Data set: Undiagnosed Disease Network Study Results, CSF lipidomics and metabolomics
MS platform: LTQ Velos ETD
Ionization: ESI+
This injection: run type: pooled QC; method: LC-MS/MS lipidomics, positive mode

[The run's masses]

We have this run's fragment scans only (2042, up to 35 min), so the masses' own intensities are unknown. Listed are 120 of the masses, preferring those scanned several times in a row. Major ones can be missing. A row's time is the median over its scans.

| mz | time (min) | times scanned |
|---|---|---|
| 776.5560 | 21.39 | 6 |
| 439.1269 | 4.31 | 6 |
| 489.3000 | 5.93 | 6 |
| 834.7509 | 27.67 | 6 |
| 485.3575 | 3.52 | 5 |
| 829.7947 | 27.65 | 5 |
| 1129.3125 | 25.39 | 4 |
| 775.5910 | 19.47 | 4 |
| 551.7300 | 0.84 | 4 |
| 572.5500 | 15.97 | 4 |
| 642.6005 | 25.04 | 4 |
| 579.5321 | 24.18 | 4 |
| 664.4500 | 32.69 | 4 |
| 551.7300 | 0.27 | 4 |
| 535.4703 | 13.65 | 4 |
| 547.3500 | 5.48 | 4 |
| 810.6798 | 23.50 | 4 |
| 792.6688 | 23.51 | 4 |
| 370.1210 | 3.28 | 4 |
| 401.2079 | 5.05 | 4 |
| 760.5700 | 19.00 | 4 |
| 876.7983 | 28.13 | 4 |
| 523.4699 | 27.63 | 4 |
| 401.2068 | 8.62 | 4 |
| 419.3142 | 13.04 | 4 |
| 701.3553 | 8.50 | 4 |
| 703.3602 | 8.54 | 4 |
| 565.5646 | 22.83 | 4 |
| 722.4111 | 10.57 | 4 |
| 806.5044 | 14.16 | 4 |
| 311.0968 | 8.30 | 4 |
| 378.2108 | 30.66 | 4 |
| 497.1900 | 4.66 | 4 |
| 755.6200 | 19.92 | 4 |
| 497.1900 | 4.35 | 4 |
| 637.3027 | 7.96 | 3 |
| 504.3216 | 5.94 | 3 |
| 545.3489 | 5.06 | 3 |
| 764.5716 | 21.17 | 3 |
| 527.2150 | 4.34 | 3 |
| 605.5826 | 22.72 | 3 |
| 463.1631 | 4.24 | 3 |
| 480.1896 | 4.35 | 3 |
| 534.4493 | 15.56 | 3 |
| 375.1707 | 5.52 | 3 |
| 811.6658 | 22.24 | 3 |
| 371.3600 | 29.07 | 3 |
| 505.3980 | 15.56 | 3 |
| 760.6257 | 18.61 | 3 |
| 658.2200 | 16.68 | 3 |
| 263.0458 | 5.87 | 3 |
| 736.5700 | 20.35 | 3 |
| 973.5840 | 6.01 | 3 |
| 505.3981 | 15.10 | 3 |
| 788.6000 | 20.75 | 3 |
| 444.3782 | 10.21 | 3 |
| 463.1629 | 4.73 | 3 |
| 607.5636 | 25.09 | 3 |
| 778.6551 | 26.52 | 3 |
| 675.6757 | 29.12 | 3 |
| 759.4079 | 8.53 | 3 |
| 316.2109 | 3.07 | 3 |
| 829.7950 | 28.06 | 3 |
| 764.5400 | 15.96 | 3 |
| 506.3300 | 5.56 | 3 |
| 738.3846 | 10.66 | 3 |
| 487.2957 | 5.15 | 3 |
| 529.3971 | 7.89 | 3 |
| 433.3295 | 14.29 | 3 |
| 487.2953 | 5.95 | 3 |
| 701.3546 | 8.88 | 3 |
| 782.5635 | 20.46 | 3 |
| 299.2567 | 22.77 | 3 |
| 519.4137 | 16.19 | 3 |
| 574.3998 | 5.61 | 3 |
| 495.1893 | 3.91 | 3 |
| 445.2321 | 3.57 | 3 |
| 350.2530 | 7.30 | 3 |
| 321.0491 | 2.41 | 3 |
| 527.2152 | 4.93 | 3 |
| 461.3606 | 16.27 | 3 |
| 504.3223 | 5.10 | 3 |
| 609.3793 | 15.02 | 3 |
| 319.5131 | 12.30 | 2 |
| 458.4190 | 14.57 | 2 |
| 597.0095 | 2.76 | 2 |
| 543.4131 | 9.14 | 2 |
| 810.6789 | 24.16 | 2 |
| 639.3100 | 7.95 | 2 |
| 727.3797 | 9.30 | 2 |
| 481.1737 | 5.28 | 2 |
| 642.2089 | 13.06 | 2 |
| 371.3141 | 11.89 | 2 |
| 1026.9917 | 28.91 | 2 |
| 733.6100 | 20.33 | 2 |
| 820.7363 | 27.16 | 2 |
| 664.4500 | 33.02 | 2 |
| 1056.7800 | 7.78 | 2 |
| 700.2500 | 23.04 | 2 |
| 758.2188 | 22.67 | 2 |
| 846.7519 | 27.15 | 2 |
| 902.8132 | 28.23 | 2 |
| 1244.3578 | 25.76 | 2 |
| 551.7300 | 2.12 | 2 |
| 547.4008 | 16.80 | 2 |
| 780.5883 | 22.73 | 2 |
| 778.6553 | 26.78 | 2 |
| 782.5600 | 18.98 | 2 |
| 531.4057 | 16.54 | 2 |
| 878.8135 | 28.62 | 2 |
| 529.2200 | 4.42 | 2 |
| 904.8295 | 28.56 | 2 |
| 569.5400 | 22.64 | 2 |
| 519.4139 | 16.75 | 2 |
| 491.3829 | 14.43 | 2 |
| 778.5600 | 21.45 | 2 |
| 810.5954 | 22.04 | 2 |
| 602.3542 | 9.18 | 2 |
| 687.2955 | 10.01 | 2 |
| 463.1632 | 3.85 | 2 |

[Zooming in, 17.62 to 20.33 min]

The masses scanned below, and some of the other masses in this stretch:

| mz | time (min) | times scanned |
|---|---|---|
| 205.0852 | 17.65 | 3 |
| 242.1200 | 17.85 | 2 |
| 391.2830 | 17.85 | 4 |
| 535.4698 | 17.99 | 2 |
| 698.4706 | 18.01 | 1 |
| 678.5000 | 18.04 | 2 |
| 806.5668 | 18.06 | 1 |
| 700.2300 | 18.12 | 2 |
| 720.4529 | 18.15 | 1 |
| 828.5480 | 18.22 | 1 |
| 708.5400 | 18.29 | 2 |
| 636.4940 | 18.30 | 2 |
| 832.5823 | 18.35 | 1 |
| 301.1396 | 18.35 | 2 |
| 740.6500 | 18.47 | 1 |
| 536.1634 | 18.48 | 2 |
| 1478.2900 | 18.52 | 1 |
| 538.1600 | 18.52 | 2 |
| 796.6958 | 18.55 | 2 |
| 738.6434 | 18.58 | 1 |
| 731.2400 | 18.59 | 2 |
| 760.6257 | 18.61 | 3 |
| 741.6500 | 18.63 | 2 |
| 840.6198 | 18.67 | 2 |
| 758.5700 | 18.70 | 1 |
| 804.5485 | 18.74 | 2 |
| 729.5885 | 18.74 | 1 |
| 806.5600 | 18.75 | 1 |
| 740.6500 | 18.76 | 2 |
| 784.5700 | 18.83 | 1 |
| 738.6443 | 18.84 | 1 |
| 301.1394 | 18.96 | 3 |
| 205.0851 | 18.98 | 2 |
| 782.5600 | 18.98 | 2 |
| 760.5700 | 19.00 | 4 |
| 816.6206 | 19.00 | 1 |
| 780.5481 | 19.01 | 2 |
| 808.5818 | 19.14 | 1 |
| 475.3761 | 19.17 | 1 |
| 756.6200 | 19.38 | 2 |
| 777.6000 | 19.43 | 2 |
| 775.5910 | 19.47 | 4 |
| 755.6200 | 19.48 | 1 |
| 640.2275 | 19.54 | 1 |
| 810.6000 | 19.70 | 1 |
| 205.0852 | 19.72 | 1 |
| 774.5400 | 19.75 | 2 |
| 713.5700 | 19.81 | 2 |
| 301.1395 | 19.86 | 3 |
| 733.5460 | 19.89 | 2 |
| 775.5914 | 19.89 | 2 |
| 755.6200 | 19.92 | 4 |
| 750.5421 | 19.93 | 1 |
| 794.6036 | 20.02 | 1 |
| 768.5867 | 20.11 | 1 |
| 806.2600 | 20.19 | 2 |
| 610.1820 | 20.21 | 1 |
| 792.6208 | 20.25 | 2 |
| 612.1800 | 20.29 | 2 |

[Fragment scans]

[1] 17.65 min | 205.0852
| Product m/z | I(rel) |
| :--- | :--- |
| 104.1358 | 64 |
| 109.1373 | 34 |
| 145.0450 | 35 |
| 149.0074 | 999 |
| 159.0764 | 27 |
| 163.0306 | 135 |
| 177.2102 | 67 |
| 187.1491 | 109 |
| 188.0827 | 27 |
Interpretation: The ion is C12H13O3+. This scan alone may not settle the call. Some main peaks are unassigned, so the spectrum may be mixed.

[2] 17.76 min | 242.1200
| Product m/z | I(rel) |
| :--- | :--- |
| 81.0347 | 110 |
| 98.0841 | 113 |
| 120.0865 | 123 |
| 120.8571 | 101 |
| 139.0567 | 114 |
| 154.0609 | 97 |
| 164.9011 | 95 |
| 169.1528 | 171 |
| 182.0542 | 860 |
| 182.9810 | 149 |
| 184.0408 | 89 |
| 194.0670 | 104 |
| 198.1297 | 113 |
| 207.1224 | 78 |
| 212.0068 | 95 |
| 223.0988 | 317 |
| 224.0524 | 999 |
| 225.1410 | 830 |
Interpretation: Losses from the precursor: CO2 to 198.1297.

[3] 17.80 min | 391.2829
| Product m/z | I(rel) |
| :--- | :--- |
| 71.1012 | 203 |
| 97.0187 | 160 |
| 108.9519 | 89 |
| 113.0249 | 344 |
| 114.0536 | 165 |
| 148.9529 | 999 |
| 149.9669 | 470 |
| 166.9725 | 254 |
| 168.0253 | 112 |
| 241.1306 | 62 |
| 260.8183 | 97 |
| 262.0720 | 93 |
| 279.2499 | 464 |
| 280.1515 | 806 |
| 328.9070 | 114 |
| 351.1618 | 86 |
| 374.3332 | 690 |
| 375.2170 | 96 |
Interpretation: The ion is C24H39O4+. This scan alone may not settle the call. Some main peaks are unassigned, so the spectrum may be mixed.

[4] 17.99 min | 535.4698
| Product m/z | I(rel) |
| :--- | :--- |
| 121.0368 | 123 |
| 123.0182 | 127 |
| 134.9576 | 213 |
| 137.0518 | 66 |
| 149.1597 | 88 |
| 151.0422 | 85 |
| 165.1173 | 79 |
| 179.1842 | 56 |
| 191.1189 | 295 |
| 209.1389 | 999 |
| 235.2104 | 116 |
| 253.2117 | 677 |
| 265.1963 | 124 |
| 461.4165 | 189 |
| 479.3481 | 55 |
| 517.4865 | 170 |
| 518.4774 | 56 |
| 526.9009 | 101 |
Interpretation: The ion is C34H63O4+. This scan alone may not settle the call. Some main peaks are unassigned, so the spectrum may be mixed.

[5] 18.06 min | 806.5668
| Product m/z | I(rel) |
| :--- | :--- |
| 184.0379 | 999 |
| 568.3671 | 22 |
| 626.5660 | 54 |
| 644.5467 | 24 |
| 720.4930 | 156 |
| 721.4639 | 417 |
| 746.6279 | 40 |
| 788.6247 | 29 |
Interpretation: Tentative composition C46H81NO8P+. This scan alone may not settle the call.

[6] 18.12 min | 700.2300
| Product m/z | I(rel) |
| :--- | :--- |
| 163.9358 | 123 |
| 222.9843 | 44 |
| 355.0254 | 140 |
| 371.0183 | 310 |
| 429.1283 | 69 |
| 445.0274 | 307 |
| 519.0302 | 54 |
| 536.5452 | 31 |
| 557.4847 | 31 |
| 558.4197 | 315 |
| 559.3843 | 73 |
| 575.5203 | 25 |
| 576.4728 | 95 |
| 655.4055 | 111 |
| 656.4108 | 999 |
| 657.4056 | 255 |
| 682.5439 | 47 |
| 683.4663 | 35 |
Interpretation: Reads as siloxane background ion. This scan alone may not settle the call.

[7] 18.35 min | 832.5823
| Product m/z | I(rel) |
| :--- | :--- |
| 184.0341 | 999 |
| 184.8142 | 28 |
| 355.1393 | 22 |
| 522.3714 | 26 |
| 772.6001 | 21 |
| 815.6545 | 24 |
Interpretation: The ion is C48H83NO8P+. This scan alone may not settle the call.

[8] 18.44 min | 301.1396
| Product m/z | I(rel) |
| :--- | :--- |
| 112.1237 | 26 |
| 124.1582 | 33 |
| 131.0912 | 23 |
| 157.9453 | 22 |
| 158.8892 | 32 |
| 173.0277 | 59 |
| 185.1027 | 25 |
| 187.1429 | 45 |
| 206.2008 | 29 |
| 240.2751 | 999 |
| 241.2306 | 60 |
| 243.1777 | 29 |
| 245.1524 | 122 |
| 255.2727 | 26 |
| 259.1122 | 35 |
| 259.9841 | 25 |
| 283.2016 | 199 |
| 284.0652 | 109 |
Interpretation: The ion is C16H22NaO4+. This ion alone may not settle the call.

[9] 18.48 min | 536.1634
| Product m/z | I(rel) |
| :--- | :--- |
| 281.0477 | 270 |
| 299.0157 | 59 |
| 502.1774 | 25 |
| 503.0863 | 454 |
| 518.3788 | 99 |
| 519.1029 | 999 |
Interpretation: Reads as siloxane background ion. This scan alone may not settle the call.

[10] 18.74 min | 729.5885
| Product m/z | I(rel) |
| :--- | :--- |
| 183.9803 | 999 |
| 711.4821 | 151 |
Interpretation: Tentative composition C41H82N2O6P+. This scan alone may not settle the call.

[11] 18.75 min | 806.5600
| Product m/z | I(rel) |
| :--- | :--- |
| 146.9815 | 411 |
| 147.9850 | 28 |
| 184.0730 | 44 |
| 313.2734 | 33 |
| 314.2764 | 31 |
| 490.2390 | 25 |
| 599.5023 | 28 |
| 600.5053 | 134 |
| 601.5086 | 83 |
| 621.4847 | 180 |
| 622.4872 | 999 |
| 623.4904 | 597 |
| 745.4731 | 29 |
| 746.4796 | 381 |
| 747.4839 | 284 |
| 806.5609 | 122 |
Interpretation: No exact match. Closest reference: PC 38:3 ([M+Na]+ 834.5983), shifted by -28.0313 (-C2H4). 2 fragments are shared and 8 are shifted. Formula C44H82NO8P, [M+Na]+. The scaffold is a hypothesis.
Peaks:
  146.9815: C2H5NaO4P+
  806.5609: C44H82NNaO8P+ (precursor)

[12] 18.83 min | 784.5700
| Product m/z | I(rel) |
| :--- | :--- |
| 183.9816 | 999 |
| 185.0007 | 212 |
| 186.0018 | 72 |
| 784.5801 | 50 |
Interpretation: Tentative composition C44H81NO8P+. The selected precursor is its M+2 isotope peak.

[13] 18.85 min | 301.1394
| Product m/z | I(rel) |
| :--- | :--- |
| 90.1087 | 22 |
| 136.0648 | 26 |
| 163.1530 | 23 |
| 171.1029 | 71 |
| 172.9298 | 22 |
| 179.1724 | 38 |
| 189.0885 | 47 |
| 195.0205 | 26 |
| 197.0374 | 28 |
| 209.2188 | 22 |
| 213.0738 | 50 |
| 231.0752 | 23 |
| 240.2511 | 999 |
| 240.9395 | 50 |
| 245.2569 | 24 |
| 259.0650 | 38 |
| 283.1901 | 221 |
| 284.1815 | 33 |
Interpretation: The ion is C16H22NaO4+. This ion alone may not settle the call.

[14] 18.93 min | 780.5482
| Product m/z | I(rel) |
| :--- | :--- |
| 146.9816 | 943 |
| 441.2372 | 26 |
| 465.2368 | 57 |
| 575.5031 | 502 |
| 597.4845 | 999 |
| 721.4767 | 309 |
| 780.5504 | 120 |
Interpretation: Ion C42H80NNaO8P+, likely [M+Na]+ of C42H80NO8P; structure open. Likely class: Glycerophospholipids.
Peaks:
  146.9816: C2H5NaO4P+
  465.2368: C23H39NaO6P+
  575.5031: C37H67O4+
  721.4767: C39H71NaO8P+ (C3H9N lost)
  780.5504: C42H80NNaO8P+ (precursor)

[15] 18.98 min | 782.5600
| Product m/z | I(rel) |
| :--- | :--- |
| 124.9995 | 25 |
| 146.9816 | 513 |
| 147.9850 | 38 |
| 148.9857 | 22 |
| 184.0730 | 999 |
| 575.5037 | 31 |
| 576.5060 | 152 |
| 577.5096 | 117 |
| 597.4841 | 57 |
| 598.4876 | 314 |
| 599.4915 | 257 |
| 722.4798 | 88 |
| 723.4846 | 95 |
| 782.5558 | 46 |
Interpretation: Tentative composition C42H82NNaO8P+.
Peaks:
  146.9816: C2H5NaO4P+

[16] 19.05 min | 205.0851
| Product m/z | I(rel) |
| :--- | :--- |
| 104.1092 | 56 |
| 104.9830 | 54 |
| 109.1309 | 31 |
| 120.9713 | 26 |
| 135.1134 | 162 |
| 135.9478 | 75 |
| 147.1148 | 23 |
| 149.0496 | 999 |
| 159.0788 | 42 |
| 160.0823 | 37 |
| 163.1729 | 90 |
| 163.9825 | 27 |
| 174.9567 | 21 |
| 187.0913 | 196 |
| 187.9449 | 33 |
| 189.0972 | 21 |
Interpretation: Tentative composition C12H13O3+. This scan alone may not settle the call. Some main peaks are unassigned, so the spectrum may be mixed.

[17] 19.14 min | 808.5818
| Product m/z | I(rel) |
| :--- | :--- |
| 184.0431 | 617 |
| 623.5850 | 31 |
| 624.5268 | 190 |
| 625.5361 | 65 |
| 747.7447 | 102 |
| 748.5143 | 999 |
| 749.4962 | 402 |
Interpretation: Tentative composition C46H83NO8P+. This scan alone may not settle the call.

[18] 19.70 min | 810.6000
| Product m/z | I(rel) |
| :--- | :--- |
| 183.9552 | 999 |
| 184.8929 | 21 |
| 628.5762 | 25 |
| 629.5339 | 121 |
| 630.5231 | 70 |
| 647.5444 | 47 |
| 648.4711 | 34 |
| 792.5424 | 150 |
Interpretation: Tentative composition C46H85NO8P+. This scan alone may not settle the call.

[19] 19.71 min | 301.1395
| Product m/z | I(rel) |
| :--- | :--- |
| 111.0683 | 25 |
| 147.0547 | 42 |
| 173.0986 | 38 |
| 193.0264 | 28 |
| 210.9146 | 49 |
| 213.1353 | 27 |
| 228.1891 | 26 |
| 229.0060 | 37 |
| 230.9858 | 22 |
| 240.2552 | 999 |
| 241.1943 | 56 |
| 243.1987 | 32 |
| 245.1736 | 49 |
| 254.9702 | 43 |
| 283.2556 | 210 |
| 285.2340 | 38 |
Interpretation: The ion is C16H22NaO4+. This ion alone may not settle the call.

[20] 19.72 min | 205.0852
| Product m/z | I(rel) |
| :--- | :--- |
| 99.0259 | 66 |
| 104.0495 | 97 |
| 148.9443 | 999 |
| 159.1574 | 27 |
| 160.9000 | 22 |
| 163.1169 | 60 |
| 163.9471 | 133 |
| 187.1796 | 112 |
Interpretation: The ion is C12H13O3+. This scan alone may not settle the call. Some main peaks are unassigned, so the spectrum may be mixed.

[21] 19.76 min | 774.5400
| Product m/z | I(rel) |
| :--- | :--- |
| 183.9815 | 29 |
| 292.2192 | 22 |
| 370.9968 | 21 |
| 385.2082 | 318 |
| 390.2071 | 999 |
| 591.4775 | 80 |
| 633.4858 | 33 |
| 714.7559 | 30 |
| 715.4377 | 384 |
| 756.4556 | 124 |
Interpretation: The ion is C45H77NO7P+. This scan alone may not settle the call.
Peaks:
  390.2071: C25H28NO3+
  591.4775: C40H63O3+

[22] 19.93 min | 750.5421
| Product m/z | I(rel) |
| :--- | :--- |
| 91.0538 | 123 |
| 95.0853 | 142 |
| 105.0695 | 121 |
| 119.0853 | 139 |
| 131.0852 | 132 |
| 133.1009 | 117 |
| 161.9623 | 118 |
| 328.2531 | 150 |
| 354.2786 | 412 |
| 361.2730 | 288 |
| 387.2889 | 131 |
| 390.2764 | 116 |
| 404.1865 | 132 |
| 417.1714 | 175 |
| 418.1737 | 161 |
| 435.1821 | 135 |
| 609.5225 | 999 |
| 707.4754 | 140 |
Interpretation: Tentative composition C43H77NO7P+.
Peaks:
  91.0538: C7H7+
  95.0853: C7H11+
  105.0695: C8H9+
  119.0853: C9H11+
  131.0852: C10H11+
  133.1009: C10H13+
  354.2786: C24H36NO+
  361.2730: C23H37O3+
  387.2889: C25H39O3+
  390.2764: C20H41NO4P+
  609.5225: C41H69O3+

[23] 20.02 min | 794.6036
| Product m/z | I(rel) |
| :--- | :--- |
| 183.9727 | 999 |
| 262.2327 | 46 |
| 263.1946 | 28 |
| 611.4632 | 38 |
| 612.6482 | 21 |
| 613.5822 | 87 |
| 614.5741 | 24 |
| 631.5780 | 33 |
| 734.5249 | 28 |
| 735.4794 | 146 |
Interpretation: The ion is C46H85NO7P+. This scan alone may not settle the call. Some main peaks are unassigned, so the spectrum may be mixed.

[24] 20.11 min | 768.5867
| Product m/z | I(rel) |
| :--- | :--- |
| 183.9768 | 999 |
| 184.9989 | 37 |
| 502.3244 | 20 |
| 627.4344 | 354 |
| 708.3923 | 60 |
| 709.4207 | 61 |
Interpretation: Tentative composition C44H83NO7P+. This scan alone may not settle the call.

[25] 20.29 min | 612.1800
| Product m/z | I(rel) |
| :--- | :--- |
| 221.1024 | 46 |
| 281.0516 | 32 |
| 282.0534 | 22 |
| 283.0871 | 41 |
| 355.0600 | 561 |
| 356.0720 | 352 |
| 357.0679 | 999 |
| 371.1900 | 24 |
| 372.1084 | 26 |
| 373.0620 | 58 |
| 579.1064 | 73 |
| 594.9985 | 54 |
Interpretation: Reads as siloxane background ion. This scan alone may not settle the call.

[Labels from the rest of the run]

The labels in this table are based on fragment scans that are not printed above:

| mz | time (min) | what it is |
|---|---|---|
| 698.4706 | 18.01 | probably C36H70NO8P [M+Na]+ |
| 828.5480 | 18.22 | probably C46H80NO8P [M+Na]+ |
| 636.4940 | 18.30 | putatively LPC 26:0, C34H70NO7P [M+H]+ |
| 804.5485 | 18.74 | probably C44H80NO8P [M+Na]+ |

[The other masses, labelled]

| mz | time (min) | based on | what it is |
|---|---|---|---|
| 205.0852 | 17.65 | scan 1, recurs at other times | probably C12H13O3+ (the spectrum may be mixed) (perhaps background, or a peak's tail) |
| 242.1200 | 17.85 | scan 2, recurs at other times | no label (perhaps background, or a peak's tail) |
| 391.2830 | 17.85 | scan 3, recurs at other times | probably C24H39O4+ (the spectrum may be mixed) (perhaps background, or a peak's tail) |
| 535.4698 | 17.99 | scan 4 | probably C34H63O4+ (the spectrum may be mixed) |
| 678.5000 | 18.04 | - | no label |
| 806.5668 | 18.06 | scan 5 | tentatively C46H81NO8P+ |
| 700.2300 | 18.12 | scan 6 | probably a siloxane background ion |
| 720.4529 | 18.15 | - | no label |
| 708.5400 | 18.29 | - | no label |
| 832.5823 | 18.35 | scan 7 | probably C48H83NO8P+ |
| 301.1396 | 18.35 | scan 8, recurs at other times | probably C16H22NaO4+ (perhaps background, or a peak's tail) |
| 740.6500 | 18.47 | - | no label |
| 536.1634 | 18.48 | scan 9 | probably a siloxane background ion |
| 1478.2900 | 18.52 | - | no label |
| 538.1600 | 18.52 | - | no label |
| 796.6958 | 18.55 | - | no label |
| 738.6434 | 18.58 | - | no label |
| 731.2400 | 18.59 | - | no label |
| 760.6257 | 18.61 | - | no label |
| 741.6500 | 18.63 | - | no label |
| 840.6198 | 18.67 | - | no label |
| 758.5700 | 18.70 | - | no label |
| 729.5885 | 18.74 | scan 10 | tentatively C41H82N2O6P+ |
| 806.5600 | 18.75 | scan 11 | probably C44H82NO8P [M+Na]+ |
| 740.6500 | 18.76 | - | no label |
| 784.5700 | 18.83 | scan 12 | perhaps an isotope peak of C44H81NO8P+ |
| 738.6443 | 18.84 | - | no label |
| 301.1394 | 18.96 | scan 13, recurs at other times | probably C16H22NaO4+ (perhaps background, or a peak's tail) |
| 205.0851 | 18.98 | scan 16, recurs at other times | tentatively C12H13O3+ (the spectrum may be mixed) (perhaps background, or a peak's tail) |
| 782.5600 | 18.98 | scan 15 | tentatively C42H82NNaO8P+ |
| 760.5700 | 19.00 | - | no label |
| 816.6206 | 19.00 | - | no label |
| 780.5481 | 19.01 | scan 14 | probably C42H80NO8P [M+Na]+ |
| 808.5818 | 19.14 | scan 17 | tentatively C46H83NO8P+ |
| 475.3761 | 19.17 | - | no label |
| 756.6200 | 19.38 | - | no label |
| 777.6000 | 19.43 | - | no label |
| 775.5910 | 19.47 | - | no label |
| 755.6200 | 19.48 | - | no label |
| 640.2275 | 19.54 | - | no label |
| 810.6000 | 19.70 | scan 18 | tentatively C46H85NO8P+ |
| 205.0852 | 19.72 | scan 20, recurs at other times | probably C12H13O3+ (the spectrum may be mixed) (perhaps background, or a peak's tail) |
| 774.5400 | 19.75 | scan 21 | probably C45H77NO7P+ |
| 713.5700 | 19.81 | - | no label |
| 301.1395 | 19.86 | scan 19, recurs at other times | probably C16H22NaO4+ (perhaps background, or a peak's tail) |
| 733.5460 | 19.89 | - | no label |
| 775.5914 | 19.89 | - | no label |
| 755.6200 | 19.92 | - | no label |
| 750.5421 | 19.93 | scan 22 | tentatively C43H77NO7P+ |
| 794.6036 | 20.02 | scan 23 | probably C46H85NO7P+ (the spectrum may be mixed) |
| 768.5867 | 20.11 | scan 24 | tentatively C44H83NO7P+ |
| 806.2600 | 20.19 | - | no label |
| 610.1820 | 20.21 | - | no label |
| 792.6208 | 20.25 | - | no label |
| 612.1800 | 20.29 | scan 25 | probably a siloxane background ion |